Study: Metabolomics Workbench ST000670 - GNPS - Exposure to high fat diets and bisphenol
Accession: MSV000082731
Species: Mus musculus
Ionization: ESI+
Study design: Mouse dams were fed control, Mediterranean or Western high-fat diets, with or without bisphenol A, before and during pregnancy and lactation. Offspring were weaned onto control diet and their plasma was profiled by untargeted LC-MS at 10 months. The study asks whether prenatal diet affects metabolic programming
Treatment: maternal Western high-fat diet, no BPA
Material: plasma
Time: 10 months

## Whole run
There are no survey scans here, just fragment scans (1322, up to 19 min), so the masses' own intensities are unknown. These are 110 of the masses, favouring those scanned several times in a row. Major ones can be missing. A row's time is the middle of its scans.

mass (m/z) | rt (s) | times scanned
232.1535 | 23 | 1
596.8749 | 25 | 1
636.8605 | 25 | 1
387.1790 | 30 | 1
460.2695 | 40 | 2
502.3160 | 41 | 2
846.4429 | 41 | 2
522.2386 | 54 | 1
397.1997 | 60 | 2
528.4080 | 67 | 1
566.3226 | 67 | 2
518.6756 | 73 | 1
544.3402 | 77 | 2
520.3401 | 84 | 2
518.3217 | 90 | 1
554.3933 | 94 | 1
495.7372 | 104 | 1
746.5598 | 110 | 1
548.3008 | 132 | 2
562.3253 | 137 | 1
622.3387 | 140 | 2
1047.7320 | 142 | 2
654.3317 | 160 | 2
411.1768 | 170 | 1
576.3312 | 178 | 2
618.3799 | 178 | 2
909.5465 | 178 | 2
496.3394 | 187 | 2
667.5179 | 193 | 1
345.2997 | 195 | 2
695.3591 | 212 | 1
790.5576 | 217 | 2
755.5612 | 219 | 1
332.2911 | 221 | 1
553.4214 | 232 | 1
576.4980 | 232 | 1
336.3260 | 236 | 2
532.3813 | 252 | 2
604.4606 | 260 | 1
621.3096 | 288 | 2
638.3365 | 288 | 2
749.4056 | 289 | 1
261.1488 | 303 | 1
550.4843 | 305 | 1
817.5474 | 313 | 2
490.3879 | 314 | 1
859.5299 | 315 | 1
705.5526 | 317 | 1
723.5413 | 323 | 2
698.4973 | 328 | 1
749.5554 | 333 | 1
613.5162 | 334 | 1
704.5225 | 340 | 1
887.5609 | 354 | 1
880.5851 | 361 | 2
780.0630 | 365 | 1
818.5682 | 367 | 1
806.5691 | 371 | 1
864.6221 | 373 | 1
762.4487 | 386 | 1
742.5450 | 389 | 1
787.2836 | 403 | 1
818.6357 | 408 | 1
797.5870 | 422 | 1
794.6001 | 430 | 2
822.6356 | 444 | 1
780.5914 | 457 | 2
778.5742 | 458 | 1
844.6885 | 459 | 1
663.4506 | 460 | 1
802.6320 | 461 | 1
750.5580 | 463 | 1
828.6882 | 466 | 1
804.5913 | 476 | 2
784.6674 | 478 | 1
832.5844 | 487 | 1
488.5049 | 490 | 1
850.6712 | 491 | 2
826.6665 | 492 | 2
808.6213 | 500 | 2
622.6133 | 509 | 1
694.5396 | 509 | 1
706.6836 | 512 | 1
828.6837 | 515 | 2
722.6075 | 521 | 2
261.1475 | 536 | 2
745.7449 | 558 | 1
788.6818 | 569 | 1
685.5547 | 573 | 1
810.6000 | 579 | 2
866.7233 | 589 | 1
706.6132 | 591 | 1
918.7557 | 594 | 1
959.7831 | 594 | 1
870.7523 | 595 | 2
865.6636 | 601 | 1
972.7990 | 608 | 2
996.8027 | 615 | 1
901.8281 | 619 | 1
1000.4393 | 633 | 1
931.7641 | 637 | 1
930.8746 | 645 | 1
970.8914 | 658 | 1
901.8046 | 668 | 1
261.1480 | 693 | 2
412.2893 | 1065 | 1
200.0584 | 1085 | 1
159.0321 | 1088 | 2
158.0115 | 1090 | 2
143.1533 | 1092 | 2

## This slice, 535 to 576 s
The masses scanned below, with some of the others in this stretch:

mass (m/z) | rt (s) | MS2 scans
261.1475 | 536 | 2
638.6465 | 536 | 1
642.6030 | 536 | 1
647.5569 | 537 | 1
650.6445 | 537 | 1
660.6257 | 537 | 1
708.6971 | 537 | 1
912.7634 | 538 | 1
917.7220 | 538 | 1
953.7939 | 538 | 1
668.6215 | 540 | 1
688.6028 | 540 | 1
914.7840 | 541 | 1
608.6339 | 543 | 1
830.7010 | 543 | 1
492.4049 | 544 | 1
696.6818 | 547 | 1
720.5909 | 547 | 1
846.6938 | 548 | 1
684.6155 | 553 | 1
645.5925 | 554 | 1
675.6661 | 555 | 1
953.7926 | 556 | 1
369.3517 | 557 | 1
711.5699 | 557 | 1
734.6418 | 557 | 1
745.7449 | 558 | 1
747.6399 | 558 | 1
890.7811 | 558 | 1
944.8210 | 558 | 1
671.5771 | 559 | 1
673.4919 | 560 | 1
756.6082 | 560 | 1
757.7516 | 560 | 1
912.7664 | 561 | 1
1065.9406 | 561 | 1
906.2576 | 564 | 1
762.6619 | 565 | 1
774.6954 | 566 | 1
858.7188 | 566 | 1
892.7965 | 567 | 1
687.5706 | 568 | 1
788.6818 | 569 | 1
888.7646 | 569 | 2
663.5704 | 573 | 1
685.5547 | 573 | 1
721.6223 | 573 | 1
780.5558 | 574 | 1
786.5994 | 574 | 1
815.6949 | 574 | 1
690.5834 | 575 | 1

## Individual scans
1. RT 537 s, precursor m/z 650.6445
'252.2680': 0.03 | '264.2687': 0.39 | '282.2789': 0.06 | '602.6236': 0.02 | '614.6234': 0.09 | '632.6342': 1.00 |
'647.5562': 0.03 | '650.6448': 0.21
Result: The fragments point to ceramide: Cer 18:1;O2/24:0, C42H83NO3, [M+H]+. Double-bond positions are not determined.
Peaks: 650.6448 C42H84NO3+ precursor; 632.6342 C42H82NO2+ loss of H2O; 614.6234 C42H80NO+ loss of 2 H2O; 282.2789 C18H36NO+; 264.2687 C18H34N+

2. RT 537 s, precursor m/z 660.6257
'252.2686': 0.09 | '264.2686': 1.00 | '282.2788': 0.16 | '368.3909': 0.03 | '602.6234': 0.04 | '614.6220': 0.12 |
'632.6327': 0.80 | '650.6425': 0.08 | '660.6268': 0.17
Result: The fragments point to ceramide: Cer 18:1;O2/25:2, C43H81NO3, [M+H]+.
Peaks: 660.6268 C43H82NO3+ precursor; 632.6327 C42H82NO2+ loss of CO; 614.6220 C42H80NO+ loss of CH2O2; 602.6234 C41H80NO+ loss of C2H2O2; 282.2788 C18H36NO+; 264.2686 C18H34N+; 252.2686 C17H34N+

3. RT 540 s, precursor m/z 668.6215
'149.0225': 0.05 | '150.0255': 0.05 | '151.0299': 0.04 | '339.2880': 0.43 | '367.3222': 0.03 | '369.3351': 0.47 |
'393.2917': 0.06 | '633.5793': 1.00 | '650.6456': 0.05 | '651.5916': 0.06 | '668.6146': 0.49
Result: DG 18:1_20:0, C41H78O5, [M+NH4]+; diacylglycerol by its class-specific fragments. Double-bond positions are not determined.
Peaks: 668.6146 C41H82NO5+ precursor; 651.5916 C41H79O5+ loss of NH3; 633.5793 C41H77O4+ loss of H2O + NH3; 369.3351 C23H45O3+; 339.2880 C21H39O3+

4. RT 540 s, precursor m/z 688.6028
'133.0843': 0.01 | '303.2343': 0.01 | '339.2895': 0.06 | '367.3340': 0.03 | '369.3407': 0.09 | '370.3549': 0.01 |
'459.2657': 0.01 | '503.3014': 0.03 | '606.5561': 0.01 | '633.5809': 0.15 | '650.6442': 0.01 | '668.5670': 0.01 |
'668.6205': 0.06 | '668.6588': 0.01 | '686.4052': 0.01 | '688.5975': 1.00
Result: Appears at about the same time as scan 1, and the two masses fit one molecule, C42H83NO3, as [M+H]+ there and [M+K]+ here. A weak lead: Cer 42:1;O2, C42H83NO3, [M+K]+. This ion alone may not settle the call. (p = 0.69).
Peaks: 688.5975 C42H83KNO3+ precursor; 606.5561 C37H77KNO2+ loss of C5H6O; 367.3340 C27H43+; 339.2895 C21H39O3+

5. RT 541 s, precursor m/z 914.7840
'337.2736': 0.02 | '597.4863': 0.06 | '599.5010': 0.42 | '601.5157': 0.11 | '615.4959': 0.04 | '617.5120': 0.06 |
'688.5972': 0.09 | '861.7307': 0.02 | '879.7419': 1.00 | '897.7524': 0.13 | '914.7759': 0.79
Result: Likely formula C57H100O7 ([M+NH4]+, ion C57H104NO7+). (p = 0.95). Likely class: Glycerolipids.
Peaks: 914.7759 C57H104NO7+ precursor; 897.7524 C57H101O7+ loss of NH3; 879.7419 C57H99O6+ loss of H2O + NH3; 617.5120 C39H69O5+; 601.5157 C39H69O4+; 599.5010 C39H67O4+; 597.4863 C39H65O4+

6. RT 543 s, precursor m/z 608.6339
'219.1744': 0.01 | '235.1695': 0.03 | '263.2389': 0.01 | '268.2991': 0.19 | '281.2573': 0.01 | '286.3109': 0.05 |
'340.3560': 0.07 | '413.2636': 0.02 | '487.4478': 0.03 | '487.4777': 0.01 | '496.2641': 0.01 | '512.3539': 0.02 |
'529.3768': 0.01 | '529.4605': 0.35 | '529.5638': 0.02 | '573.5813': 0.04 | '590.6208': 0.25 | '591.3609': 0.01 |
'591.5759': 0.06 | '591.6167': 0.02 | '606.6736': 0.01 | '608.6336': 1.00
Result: Likely formula C40H81NO2 ([M+H]+, ion C40H82NO2+). (p = 0.94).
Candidates for C40H81NO2 [M+H]+, with the chance of each: N-[(2S,3R)-3-hydroxyoctadecan-2-yl]docosanamide, CCCCCCCCCCCCCCCCCCCCCC(=O)NC(C)C(O)CCCCCCCCCCCCCCC: 0.19; CCCCCCCCCCCCCCCCCCCCCC(=O)NC(CO)CCCCCCCCCCCCCCCC (in silico): 0.04; something else: 0.77
Peaks: 608.6336 C40H82NO2+ precursor; 590.6208 C40H80NO+ loss of H2O; 340.3560 C22H46NO+; 286.3109 C18H40NO+; 268.2991 C18H38N+

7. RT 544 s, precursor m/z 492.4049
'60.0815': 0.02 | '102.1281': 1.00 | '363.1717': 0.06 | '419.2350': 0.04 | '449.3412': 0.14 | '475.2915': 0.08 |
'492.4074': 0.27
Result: By mass alone: 102.1281 C6H16N+. Formula candidates: C30H54NO4+, score 0.55. If right, neutral C30H53NO4, [M+H]+.

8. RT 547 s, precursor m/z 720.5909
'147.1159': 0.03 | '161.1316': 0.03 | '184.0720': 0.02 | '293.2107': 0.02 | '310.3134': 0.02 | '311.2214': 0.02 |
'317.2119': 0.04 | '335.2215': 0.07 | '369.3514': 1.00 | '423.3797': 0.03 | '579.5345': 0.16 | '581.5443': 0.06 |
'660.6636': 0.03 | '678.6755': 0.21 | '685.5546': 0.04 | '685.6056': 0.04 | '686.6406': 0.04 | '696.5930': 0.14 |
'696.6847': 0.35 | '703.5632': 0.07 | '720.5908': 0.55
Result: [M+NH4]+ of C47H74O4, probably CCCCCC(O)C=CC1C(=O)C=CC1CC=CCCCC(=O)OC1CCC2(C)C(=CCC3C2CCC2(C)C(C(C)CCCC(C)C)CCC32)C1. (p = 0.73). Likely class: Steroids and steroid derivatives.
Candidates for C47H74O4 [M+NH4]+, with the chance of each: CCCCCC(O)C=CC1C(=O)C=CC1CC=CCCCC(=O)OC1CCC2(C)C(=CCC3C2CCC2(C)C(C(C)CCCC(C)C)CCC32)C1: 0.73; something else: 0.27
Peaks: 720.5908 C47H78NO4+ precursor; 703.5632 C47H75O4+ loss of NH3; 579.5345 C37H71O4+; 369.3514 C27H45+; 335.2215 C20H31O4+

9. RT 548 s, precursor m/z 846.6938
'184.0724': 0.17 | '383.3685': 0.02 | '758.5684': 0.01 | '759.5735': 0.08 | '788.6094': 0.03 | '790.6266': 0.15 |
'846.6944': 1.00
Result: Level 3: PC 40:0 | C48H96NO8P | [M+H]+. Sum composition; the individual chains are not resolved.
Peaks: 846.6944 C48H97NO8P+ precursor; 790.6266 C44H89NO8P+ loss of C4H8; 383.3685 C28H47+; 184.0724 C5H15NO4P+

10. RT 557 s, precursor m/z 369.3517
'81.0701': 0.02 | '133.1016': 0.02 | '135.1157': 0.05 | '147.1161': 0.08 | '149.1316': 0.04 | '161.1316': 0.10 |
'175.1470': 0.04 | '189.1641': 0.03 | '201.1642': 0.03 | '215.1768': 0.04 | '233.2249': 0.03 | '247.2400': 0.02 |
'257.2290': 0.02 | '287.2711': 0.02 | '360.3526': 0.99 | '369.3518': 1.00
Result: Ion formula C27H45+; adduct and structure open.

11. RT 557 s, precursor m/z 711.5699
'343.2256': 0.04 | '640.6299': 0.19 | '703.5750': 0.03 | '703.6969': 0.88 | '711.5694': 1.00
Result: Best ion formula, uncertain: C47H76NaO3+. A better scan would help confirm this. Much of the strong signal is not assigned to this ion.

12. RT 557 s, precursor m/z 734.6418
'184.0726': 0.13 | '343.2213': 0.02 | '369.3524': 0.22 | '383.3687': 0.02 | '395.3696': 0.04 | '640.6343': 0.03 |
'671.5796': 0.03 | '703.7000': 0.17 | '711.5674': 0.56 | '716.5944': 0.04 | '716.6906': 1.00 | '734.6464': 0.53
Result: Ion formula C49H84NO3+; adduct and structure open. A better scan would help confirm this. Much of the strong signal is not assigned to this ion.

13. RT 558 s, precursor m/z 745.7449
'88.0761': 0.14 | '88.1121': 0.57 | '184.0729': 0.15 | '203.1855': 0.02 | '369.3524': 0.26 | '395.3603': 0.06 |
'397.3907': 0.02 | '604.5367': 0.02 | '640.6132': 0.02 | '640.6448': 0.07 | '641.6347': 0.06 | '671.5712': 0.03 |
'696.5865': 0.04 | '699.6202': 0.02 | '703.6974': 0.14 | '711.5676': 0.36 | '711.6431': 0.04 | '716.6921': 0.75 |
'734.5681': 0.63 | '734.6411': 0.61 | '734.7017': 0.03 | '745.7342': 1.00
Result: Precursor loses C3H6 to 703.6974. By mass alone: 88.1121 C5H14N+, 88.0761 C4H10NO+.

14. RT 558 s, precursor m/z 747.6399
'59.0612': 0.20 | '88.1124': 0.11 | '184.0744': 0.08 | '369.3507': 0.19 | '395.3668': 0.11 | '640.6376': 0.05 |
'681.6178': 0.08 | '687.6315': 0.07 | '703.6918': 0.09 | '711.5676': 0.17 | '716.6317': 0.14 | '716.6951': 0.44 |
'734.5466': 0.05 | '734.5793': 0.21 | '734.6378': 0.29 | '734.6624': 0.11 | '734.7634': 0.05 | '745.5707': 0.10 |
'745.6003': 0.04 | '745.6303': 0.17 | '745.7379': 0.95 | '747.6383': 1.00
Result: Best ion formula, uncertain: C49H83N2O3+. This ion alone may not settle the call.

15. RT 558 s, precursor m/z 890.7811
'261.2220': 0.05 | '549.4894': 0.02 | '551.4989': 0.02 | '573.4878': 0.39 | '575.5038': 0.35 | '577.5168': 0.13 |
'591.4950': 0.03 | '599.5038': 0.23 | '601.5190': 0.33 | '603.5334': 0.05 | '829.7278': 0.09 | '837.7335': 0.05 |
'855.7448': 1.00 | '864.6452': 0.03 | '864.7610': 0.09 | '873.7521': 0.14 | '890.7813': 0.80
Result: Best ion formula, uncertain: C55H104NO7+.
Peaks: 890.7813 C55H104NO7+ precursor; 873.7521 C55H101O7+ loss of NH3; 864.7610 C53H102NO7+ loss of C2H2; 855.7448 C55H99O6+ loss of H2O + NH3; 837.7335 C55H97O5+ loss of 2 H2O + NH3; 829.7278 C53H97O6+ loss of C2H7NO; 603.5334 C39H71O4+; 601.5190 C39H69O4+; 577.5168 C37H69O4+; 575.5038 C37H67O4+; 573.4878 C37H65O4+; 261.2220 C18H29O+

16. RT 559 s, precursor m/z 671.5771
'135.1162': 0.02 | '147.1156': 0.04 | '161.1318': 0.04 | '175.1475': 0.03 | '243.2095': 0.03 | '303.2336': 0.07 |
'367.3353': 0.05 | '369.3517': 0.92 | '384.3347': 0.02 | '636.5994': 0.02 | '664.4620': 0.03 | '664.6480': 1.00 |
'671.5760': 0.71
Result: Ion formula C47H75O2+; adduct and structure open.

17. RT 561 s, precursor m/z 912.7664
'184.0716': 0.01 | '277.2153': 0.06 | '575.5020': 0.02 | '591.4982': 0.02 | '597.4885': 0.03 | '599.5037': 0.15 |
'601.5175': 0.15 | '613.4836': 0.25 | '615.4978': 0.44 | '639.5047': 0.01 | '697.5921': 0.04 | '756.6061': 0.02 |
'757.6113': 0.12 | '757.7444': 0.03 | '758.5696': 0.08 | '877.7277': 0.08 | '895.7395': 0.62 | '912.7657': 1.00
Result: Ion formula C57H102NO7+; adduct and structure open. (p = 1.00). Likely class: Glycerolipids.
Peaks: 912.7657 C57H102NO7+ precursor; 895.7395 C57H99O7+ loss of NH3; 877.7277 C57H97O6+ loss of H2O + NH3; 757.7444 C51H97O3+; 697.5921 C42H81O7+; 615.4978 C39H67O5+; 613.4836 C39H65O5+; 601.5175 C39H69O4+; 599.5037 C39H67O4+; 597.4885 C39H65O4+; 277.2153 C18H29O2+

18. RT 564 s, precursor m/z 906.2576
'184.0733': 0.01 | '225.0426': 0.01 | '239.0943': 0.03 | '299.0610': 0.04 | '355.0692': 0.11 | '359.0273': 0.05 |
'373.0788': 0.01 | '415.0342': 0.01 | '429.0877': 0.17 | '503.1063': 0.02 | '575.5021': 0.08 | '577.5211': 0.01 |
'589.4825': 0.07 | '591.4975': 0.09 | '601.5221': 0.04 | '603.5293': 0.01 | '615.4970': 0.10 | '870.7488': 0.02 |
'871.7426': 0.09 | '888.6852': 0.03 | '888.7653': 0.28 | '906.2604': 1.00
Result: Likely siloxane background ion. A better scan would help confirm this. (p = 0.93)

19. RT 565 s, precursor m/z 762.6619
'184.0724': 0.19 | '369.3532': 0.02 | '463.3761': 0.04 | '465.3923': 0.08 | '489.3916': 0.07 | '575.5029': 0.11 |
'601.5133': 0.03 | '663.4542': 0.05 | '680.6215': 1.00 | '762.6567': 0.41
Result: Ion formula C47H88NO6+; adduct and structure open. (p = 0.96). Likely class: Glycerolipids.
Peaks: 762.6567 C47H88NO6+ precursor; 680.6215 C42H82NO5+ loss of C5H6O; 575.5029 C37H67O4+; 489.3916 C31H53O4+; 465.3923 C29H53O4+; 463.3761 C29H51O4+

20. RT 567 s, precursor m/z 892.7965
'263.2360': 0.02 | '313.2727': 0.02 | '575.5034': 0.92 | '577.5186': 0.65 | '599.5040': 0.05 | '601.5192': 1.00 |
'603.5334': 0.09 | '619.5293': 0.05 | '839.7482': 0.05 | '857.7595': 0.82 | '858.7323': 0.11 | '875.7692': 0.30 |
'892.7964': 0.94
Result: Ion formula C55H106NO7+; adduct and structure open. (p = 0.99). Likely class: Glycerolipids.
Peaks: 892.7964 C55H106NO7+ precursor; 875.7692 C55H103O7+ loss of NH3; 857.7595 C55H101O6+ loss of H2O + NH3; 839.7482 C55H99O5+ loss of 2 H2O + NH3; 619.5293 C39H71O5+; 603.5334 C39H71O4+; 577.5186 C37H69O4+; 575.5034 C37H67O4+

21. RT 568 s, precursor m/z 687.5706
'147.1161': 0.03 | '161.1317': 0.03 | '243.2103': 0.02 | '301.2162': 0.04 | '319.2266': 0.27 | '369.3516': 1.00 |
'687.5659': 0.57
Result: Likely inorganic or metal-containing ion. A better scan would help confirm this. (p = 0.78)

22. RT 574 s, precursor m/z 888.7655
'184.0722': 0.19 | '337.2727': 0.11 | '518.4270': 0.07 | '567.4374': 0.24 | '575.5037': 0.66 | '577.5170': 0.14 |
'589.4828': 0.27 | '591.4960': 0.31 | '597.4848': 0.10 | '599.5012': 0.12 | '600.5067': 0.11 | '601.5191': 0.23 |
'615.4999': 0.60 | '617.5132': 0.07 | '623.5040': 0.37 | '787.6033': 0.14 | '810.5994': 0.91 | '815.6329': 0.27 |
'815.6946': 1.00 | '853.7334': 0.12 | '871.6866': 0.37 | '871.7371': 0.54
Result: Ion formula C55H102NO7+; adduct and structure open. (p = 0.92). Likely class: Glycerolipids.
Peaks: 871.7371 C55H99O7+ loss of NH3; 815.6946 C51H93NO6+•; 617.5132 C39H69O5+; 615.4999 C39H67O5+; 601.5191 C39H69O4+; 600.5067 C39H68O4+•; 599.5012 C39H67O4+; 591.4960 C37H67O5+; 589.4828 C37H65O5+; 577.5170 C37H69O4+; 575.5037 C37H67O4+; 337.2727 C21H37O3+

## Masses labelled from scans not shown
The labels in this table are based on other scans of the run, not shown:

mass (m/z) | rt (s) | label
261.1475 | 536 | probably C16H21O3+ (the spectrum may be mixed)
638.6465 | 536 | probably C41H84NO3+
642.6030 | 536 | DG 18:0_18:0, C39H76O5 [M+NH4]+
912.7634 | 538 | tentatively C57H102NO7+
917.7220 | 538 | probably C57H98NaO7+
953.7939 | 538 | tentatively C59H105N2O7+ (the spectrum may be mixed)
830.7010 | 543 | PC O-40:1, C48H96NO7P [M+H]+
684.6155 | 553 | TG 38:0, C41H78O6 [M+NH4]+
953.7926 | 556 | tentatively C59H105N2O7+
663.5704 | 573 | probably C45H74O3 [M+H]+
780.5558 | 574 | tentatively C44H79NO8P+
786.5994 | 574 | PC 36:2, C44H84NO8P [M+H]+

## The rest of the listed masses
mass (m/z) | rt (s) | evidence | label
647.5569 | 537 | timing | probably [M+Na]+ of the molecule that gives 642.6030 (DG 18:0_18:0)
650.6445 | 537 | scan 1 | Cer 18:1;O2/24:0, C42H83NO3 [M+H]+
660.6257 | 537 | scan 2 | Cer 18:1;O2/25:2, C43H81NO3 [M+H]+
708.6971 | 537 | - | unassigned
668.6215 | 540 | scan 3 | DG 18:1_20:0, C41H78O5 [M+NH4]+
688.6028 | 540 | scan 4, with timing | probably [M+K]+ of the molecule that gives 650.6445 (Cer 18:1;O2/24:0)
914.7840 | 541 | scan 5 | probably C57H100O7 [M+NH4]+
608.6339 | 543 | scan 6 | probably C40H81NO2 [M+H]+
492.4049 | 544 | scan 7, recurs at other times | unassigned (perhaps background, or a peak's tail)
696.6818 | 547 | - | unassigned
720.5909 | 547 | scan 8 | likely CCCCCC(O)C=CC1C(=O)C=CC1CC=CCCCC(=O)OC1CCC2(C)C(=CCC3C2CCC2(C)C(C(C)CCCC(C)C)CCC32)C1, C47H74O4 [M+NH4]+
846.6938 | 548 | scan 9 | PC 40:0, C48H96NO8P [M+H]+
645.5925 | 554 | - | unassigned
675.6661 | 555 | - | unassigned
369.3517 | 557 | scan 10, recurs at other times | probably C27H45+ (perhaps background, or a peak's tail)
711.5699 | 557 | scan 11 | tentatively C47H76NaO3+ (the spectrum may be mixed)
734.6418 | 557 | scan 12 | probably C49H84NO3+ (the spectrum may be mixed)
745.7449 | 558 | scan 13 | unassigned
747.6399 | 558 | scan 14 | tentatively C49H83N2O3+
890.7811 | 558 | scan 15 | tentatively C55H104NO7+
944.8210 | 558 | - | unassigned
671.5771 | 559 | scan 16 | probably C47H75O2+
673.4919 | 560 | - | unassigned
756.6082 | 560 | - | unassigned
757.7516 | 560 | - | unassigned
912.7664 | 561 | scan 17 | C57H102NO7+
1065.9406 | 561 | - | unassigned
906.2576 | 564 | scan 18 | probably a siloxane background ion
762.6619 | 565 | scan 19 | C47H88NO6+
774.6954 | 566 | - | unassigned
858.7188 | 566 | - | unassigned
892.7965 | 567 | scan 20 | C55H106NO7+
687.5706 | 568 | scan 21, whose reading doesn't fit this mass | unassigned
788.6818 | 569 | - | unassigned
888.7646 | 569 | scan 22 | C55H102NO7+
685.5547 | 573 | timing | probably [M+Na]+ of the molecule that gives 663.5704 (C45H74O3)
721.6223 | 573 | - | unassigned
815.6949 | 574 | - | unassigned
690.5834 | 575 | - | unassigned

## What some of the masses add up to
- At 536 s, 2 masses probably come from one molecule, DG 18:0_18:0 (C39H76O5): 642.6030 [M+NH4]+ and 647.5569 [M+Na]+.
- At 537 s, 2 masses probably come from one molecule, Cer 18:1;O2/24:0 (C42H83NO3): 650.6445 [M+H]+ and 688.6028 [M+K]+.
- At 573 s, 2 masses probably come from one molecule, C45H74O3: 663.5704 [M+H]+ and 685.5547 [M+Na]+.